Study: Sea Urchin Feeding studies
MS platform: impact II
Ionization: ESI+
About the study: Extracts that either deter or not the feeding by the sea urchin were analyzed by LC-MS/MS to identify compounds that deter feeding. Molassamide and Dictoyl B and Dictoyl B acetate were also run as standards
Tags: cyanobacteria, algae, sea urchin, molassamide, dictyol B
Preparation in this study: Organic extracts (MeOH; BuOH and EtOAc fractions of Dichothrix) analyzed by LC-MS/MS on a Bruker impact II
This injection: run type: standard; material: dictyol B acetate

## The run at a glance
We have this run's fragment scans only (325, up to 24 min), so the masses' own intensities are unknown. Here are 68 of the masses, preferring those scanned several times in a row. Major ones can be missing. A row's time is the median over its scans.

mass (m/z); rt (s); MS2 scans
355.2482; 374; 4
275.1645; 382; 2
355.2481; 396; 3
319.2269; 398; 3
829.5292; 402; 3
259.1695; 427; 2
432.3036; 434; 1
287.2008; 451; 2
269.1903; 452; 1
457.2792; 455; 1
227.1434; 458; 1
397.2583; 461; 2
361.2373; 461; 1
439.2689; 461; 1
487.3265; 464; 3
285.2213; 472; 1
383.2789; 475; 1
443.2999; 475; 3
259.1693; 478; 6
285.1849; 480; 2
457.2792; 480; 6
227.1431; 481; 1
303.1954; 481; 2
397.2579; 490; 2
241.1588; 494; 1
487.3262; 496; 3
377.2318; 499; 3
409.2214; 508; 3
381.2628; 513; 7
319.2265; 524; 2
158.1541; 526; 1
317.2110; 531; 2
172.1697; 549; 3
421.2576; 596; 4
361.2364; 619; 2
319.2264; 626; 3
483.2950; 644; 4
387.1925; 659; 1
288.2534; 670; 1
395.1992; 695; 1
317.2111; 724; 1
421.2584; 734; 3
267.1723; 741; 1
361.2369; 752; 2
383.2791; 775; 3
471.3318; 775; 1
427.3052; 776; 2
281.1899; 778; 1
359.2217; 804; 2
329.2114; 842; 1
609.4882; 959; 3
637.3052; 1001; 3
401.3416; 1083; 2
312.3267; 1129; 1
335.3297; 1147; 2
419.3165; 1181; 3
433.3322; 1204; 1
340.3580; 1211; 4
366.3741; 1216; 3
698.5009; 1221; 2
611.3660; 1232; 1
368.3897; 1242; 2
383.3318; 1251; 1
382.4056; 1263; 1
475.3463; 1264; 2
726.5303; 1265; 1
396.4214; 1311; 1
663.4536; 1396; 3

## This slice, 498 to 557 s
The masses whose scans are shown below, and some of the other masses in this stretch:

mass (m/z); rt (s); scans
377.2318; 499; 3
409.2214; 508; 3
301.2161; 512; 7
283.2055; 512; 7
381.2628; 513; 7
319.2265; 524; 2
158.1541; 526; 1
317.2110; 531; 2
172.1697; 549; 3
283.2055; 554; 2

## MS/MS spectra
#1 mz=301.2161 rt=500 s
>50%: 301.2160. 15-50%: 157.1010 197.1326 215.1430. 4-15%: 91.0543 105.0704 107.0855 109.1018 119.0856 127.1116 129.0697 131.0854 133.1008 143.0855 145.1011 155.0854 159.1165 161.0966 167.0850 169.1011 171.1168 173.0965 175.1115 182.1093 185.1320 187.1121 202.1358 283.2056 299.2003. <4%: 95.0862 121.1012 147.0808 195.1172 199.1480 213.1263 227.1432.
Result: The ion is C20H29O2+.
Peak assignments:
- 91.0543 C7H7+
- 95.0862 C7H11+
- 105.0704 C8H9+
- 107.0855 C8H11+
- 109.1018 C8H13+
- 119.0856 C9H11+
- 121.1012 C9H13+
- 127.1116 C8H15O+
- 129.0697 C10H9+
- 133.1008 C10H13+
- 147.0808 C10H11O+
- 159.1165 C12H15+
- 173.0965 C12H13O+
- 175.1115 C12H15O+
- 182.1093 C14H14+•
- 187.1121 C13H15O+
- 199.1480 C15H19+
- 213.1263 C15H17O+
- 215.1430 C15H19O+
- 227.1432 C16H19O+
- 283.2056 C20H27O+
- 301.2160 precursor

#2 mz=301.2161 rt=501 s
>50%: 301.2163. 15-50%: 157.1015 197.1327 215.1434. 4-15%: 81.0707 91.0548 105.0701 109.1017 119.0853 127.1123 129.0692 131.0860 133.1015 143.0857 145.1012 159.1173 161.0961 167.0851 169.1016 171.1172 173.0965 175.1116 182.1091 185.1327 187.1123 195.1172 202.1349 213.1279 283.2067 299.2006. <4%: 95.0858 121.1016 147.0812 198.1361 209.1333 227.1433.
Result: The ion is C20H29O2+.
Peak assignments:
- 91.0548 C7H7+
- 95.0858 C7H11+
- 105.0701 C8H9+
- 109.1017 C8H13+
- 119.0853 C9H11+
- 121.1016 C9H13+
- 127.1123 C8H15O+
- 129.0692 C10H9+
- 133.1015 C10H13+
- 159.1173 C12H15+
- 173.0965 C12H13O+
- 175.1116 C12H15O+
- 182.1091 C14H14+•
- 187.1123 C13H15O+
- 202.1349 C14H18O+•
- 213.1279 C15H17O+
- 215.1434 C15H19O+
- 227.1433 C16H19O+
- 301.2163 precursor

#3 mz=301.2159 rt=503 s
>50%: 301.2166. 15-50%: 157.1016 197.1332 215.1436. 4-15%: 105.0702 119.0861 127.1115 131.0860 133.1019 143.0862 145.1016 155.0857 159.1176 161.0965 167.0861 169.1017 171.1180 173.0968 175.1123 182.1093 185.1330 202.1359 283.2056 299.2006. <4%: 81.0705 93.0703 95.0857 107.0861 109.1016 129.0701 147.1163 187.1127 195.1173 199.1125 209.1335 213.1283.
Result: The ion is C20H29O2+.
Peak assignments:
- 81.0705 C6H9+
- 93.0703 C7H9+
- 95.0857 C7H11+
- 105.0702 C8H9+
- 107.0861 C8H11+
- 109.1016 C8H13+
- 119.0861 C9H11+
- 127.1115 C8H15O+
- 129.0701 C10H9+
- 147.1163 C11H15+
- 175.1123 C12H15O+
- 182.1093 C14H14+•
- 215.1436 C15H19O+
- 283.2056 C20H27O+
- 301.2166 precursor

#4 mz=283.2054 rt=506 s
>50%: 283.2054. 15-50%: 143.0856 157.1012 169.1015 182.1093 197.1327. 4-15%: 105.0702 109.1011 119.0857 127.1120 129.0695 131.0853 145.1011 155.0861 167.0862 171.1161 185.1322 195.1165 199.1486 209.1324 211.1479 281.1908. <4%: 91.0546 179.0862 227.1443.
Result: The ion is C20H27O+. Class: Prenol lipids.
Peak assignments:
- 91.0546 C7H7+
- 105.0702 C8H9+
- 109.1011 C8H13+
- 119.0857 C9H11+
- 127.1120 C8H15O+
- 129.0695 C10H9+
- 182.1093 C14H14+•
- 199.1486 C15H19+
- 209.1324 C16H17+
- 211.1479 C16H19+
- 283.2054 precursor

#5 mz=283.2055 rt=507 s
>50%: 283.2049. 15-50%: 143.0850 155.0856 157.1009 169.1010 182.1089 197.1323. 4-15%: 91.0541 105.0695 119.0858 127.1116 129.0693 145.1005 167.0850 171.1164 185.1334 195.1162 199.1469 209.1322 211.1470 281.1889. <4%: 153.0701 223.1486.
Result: The ion is C20H27O+.
Peak assignments:
- 91.0541 C7H7+
- 105.0695 C8H9+
- 119.0858 C9H11+
- 127.1116 C8H15O+
- 129.0693 C10H9+
- 153.0701 C12H9+
- 167.0850 C13H11+
- 182.1089 C14H14+•
- 199.1469 C15H19+
- 209.1322 C16H17+
- 211.1470 C16H19+
- 223.1486 C17H19+
- 283.2049 precursor

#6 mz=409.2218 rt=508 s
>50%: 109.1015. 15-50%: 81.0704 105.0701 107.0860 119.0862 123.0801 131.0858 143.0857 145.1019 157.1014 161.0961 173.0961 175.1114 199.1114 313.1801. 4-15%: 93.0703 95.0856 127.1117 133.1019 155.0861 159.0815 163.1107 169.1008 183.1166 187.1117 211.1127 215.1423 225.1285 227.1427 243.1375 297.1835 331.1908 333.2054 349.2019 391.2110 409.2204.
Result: Likely formula C22H32O7 ([M+H]+, ion C22H33O7+).
Peak assignments:
- 81.0704 C6H9+
- 93.0703 C7H9+
- 95.0856 C7H11+
- 105.0701 C8H9+
- 107.0860 C8H11+
- 109.1015 C8H13+
- 119.0862 C9H11+
- 123.0801 C8H11O+
- 127.1117 C8H15O+
- 163.1107 C11H15O+
- 173.0961 C12H13O+
- 175.1114 C12H15O+
- 187.1117 C13H15O+
- 199.1114 C14H15O+
- 215.1423 C15H19O+
- 227.1427 C16H19O+
- 243.1375 C16H19O2+
- 297.1835 C20H25O2+
- 313.1801 C20H25O3+
- 331.1908 C20H27O4+
- 333.2054 C20H29O4+
- 349.2019 C20H29O5+
- 391.2110 C22H31O6+
- 409.2204 precursor

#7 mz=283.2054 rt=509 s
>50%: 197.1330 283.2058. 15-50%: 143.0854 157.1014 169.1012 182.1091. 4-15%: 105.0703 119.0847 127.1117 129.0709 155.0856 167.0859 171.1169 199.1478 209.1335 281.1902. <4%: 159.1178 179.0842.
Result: The ion is C20H27O+.
Peak assignments:
- 105.0703 C8H9+
- 119.0847 C9H11+
- 127.1117 C8H15O+
- 167.0859 C13H11+
- 182.1091 C14H14+•
- 199.1478 C15H19+
- 283.2058 precursor

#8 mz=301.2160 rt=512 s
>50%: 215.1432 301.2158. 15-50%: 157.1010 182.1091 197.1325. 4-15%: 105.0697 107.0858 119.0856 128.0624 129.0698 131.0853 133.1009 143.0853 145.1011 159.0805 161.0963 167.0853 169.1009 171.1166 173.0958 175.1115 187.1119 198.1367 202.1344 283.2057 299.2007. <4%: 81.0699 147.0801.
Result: The ion is C20H29O2+.
Peak assignments:
- 81.0699 C6H9+
- 105.0697 C8H9+
- 107.0858 C8H11+
- 119.0856 C9H11+
- 129.0698 C10H9+
- 133.1009 C10H13+
- 147.0801 C10H11O+
- 159.0805 C11H11O+
- 173.0958 C12H13O+
- 175.1115 C12H15O+
- 182.1091 C14H14+•
- 187.1119 C13H15O+
- 215.1432 C15H19O+
- 283.2057 C20H27O+
- 301.2158 precursor

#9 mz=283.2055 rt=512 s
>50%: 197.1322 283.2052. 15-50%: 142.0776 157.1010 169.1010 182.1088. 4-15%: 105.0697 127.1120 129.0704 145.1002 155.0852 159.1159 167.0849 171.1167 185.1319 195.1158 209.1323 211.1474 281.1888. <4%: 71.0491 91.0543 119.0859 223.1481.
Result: The ion is C20H27O+. Class: Prenol lipids.
Peak assignments:
- 71.0491 C4H7O+
- 91.0543 C7H7+
- 105.0697 C8H9+
- 119.0859 C9H11+
- 127.1120 C8H15O+
- 129.0704 C10H9+
- 142.0776 C11H10+•
- 159.1159 C12H15+
- 167.0849 C13H11+
- 182.1088 C14H14+•
- 209.1323 C16H17+
- 211.1474 C16H19+
- 223.1481 C17H19+
- 283.2052 precursor

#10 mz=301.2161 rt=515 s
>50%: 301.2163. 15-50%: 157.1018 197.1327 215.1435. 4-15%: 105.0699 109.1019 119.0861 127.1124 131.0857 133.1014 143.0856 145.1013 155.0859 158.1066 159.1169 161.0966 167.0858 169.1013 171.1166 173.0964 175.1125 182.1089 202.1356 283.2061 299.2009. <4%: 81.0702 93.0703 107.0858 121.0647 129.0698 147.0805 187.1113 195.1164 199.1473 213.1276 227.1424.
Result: The ion is C20H29O2+.
Peak assignments:
- 81.0702 C6H9+
- 93.0703 C7H9+
- 105.0699 C8H9+
- 107.0858 C8H11+
- 109.1019 C8H13+
- 119.0861 C9H11+
- 121.0647 C8H9O+
- 127.1124 C8H15O+
- 129.0698 C10H9+
- 133.1014 C10H13+
- 147.0805 C10H11O+
- 159.1169 C12H15+
- 173.0964 C12H13O+
- 182.1089 C14H14+•
- 187.1113 C13H15O+
- 199.1473 C15H19+
- 202.1356 C14H18O+•
- 213.1276 C15H17O+
- 215.1435 C15H19O+
- 227.1424 C16H19O+
- 283.2061 C20H27O+
- 301.2163 precursor

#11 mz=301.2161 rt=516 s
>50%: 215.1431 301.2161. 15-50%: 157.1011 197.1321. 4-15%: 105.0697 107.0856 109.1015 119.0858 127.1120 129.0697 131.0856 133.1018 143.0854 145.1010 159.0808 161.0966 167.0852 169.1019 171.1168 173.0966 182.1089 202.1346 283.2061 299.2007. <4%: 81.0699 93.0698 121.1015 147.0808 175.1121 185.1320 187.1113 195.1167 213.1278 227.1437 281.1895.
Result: The ion is C20H29O2+.
Peak assignments:
- 81.0699 C6H9+
- 93.0698 C7H9+
- 105.0697 C8H9+
- 107.0856 C8H11+
- 109.1015 C8H13+
- 119.0858 C9H11+
- 121.1015 C9H13+
- 127.1120 C8H15O+
- 129.0697 C10H9+
- 133.1018 C10H13+
- 147.0808 C10H11O+
- 159.0808 C11H11O+
- 173.0966 C12H13O+
- 175.1121 C12H15O+
- 182.1089 C14H14+•
- 187.1113 C13H15O+
- 202.1346 C14H18O+•
- 213.1278 C15H17O+
- 215.1431 C15H19O+
- 227.1437 C16H19O+
- 283.2061 C20H27O+
- 301.2161 precursor

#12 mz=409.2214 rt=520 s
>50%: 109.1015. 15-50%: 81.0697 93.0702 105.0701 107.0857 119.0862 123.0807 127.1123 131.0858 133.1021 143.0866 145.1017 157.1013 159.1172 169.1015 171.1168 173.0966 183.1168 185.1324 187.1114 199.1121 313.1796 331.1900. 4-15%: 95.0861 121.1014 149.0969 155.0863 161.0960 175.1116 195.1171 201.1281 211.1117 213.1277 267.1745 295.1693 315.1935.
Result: Likely formula C22H32O7 ([M+H]+, ion C22H33O7+).
Peak assignments:
- 81.0697 C6H9+
- 93.0702 C7H9+
- 95.0861 C7H11+
- 105.0701 C8H9+
- 107.0857 C8H11+
- 109.1015 C8H13+
- 119.0862 C9H11+
- 121.1014 C9H13+
- 123.0807 C8H11O+
- 127.1123 C8H15O+
- 159.1172 C12H15+
- 173.0966 C12H13O+
- 175.1116 C12H15O+
- 187.1114 C13H15O+
- 199.1121 C14H15O+
- 211.1117 C15H15O+
- 213.1277 C15H17O+
- 267.1745 C19H23O+
- 295.1693 C20H23O2+
- 313.1796 C20H25O3+
- 315.1935 C20H27O3+
- 331.1900 C20H27O4+

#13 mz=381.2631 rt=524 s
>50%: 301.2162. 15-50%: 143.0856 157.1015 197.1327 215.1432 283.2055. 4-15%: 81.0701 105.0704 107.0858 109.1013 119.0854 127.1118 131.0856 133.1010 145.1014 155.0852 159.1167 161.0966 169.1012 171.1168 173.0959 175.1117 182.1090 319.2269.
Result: Ion formula probably C22H37O5+.
Peak assignments:
- 81.0701 C6H9+
- 105.0704 C8H9+
- 107.0858 C8H11+
- 109.1013 C8H13+
- 119.0854 C9H11+
- 127.1118 C8H15O+
- 133.1010 C10H13+
- 159.1167 C12H15+
- 173.0959 C12H13O+
- 175.1117 C12H15O+
- 283.2055 C20H27O+
- 301.2162 C20H29O2+
- 319.2269 C20H31O3+

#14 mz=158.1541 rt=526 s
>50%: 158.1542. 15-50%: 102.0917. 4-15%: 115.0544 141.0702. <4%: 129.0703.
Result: Likely formula C9H19NO ([M+H]+, ion C9H20NO+).
Peak assignments:
- 102.0917 C5H12NO+
- 158.1542 precursor

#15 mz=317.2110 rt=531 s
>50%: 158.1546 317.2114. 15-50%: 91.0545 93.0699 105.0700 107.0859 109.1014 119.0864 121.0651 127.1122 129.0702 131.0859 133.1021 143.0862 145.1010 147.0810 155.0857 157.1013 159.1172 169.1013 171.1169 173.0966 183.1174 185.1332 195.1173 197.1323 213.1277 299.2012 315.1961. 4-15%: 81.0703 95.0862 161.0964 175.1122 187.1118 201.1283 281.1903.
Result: The ion is C20H29O3+.
Peak assignments:
- 81.0703 C6H9+
- 91.0545 C7H7+
- 93.0699 C7H9+
- 95.0862 C7H11+
- 105.0700 C8H9+
- 107.0859 C8H11+
- 109.1014 C8H13+
- 121.0651 C8H9O+
- 127.1122 C8H15O+
- 129.0702 C10H9+
- 147.0810 C10H11O+
- 159.1172 C12H15+
- 173.0966 C12H13O+
- 175.1122 C12H15O+
- 187.1118 C13H15O+
- 213.1277 C15H17O+
- 281.1903 C20H25O+
- 299.2012 C20H27O2+
- 317.2114 precursor

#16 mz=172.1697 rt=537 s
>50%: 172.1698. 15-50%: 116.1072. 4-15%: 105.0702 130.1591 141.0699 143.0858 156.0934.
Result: Likely formula C10H21NO ([M+H]+, ion C10H22NO+).

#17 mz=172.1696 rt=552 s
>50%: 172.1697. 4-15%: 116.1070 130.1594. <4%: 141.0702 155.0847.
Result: Likely formula C10H21NO ([M+H]+, ion C10H22NO+).
Peak assignments:
- 116.1070 C6H14NO+
- 130.1594 C8H20N+
- 172.1697 precursor
Candidates for C10H21NO [M+H]+, with the chance of each:
- N,N-Dibutylacetamide, CCCCN(CCCC)C(C)=O 0.35
- CCC(C)CCCCNC(C)=O (in silico) 0.03
- not listed 0.62

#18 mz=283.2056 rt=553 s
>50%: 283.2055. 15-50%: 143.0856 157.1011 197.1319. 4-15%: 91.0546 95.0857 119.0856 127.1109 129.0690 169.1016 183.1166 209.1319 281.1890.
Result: The ion is C20H27O+. Class: Prenol lipids.
Peak assignments:
- 91.0546 C7H7+
- 95.0857 C7H11+
- 119.0856 C9H11+
- 127.1109 C8H15O+
- 129.0690 C10H9+
- 209.1319 C16H17+
- 283.2055 precursor

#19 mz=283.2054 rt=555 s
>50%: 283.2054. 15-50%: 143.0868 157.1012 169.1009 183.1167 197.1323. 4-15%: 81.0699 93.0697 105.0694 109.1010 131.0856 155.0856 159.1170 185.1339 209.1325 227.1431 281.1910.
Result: The ion is C20H27O+.
Peak assignments:
- 81.0699 C6H9+
- 93.0697 C7H9+
- 105.0694 C8H9+
- 109.1010 C8H13+
- 159.1170 C12H15+
- 209.1325 C16H17+
- 227.1431 C16H19O+
- 283.2054 precursor

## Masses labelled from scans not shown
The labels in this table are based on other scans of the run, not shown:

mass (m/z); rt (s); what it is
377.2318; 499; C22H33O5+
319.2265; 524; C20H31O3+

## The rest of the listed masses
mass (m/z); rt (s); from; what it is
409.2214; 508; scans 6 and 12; probably C22H32O7 [M+H]+
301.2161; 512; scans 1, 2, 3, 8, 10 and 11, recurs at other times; C20H29O2+ (perhaps background, or a peak's tail)
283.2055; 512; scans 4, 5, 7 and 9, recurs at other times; C20H27O+ (perhaps background, or a peak's tail)
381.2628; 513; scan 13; tentatively C22H37O5+
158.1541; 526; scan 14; probably C9H19NO [M+H]+
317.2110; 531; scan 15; C20H29O3+
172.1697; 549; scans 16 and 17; probably C10H21NO [M+H]+
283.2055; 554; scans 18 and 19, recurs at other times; C20H27O+ (perhaps background, or a peak's tail)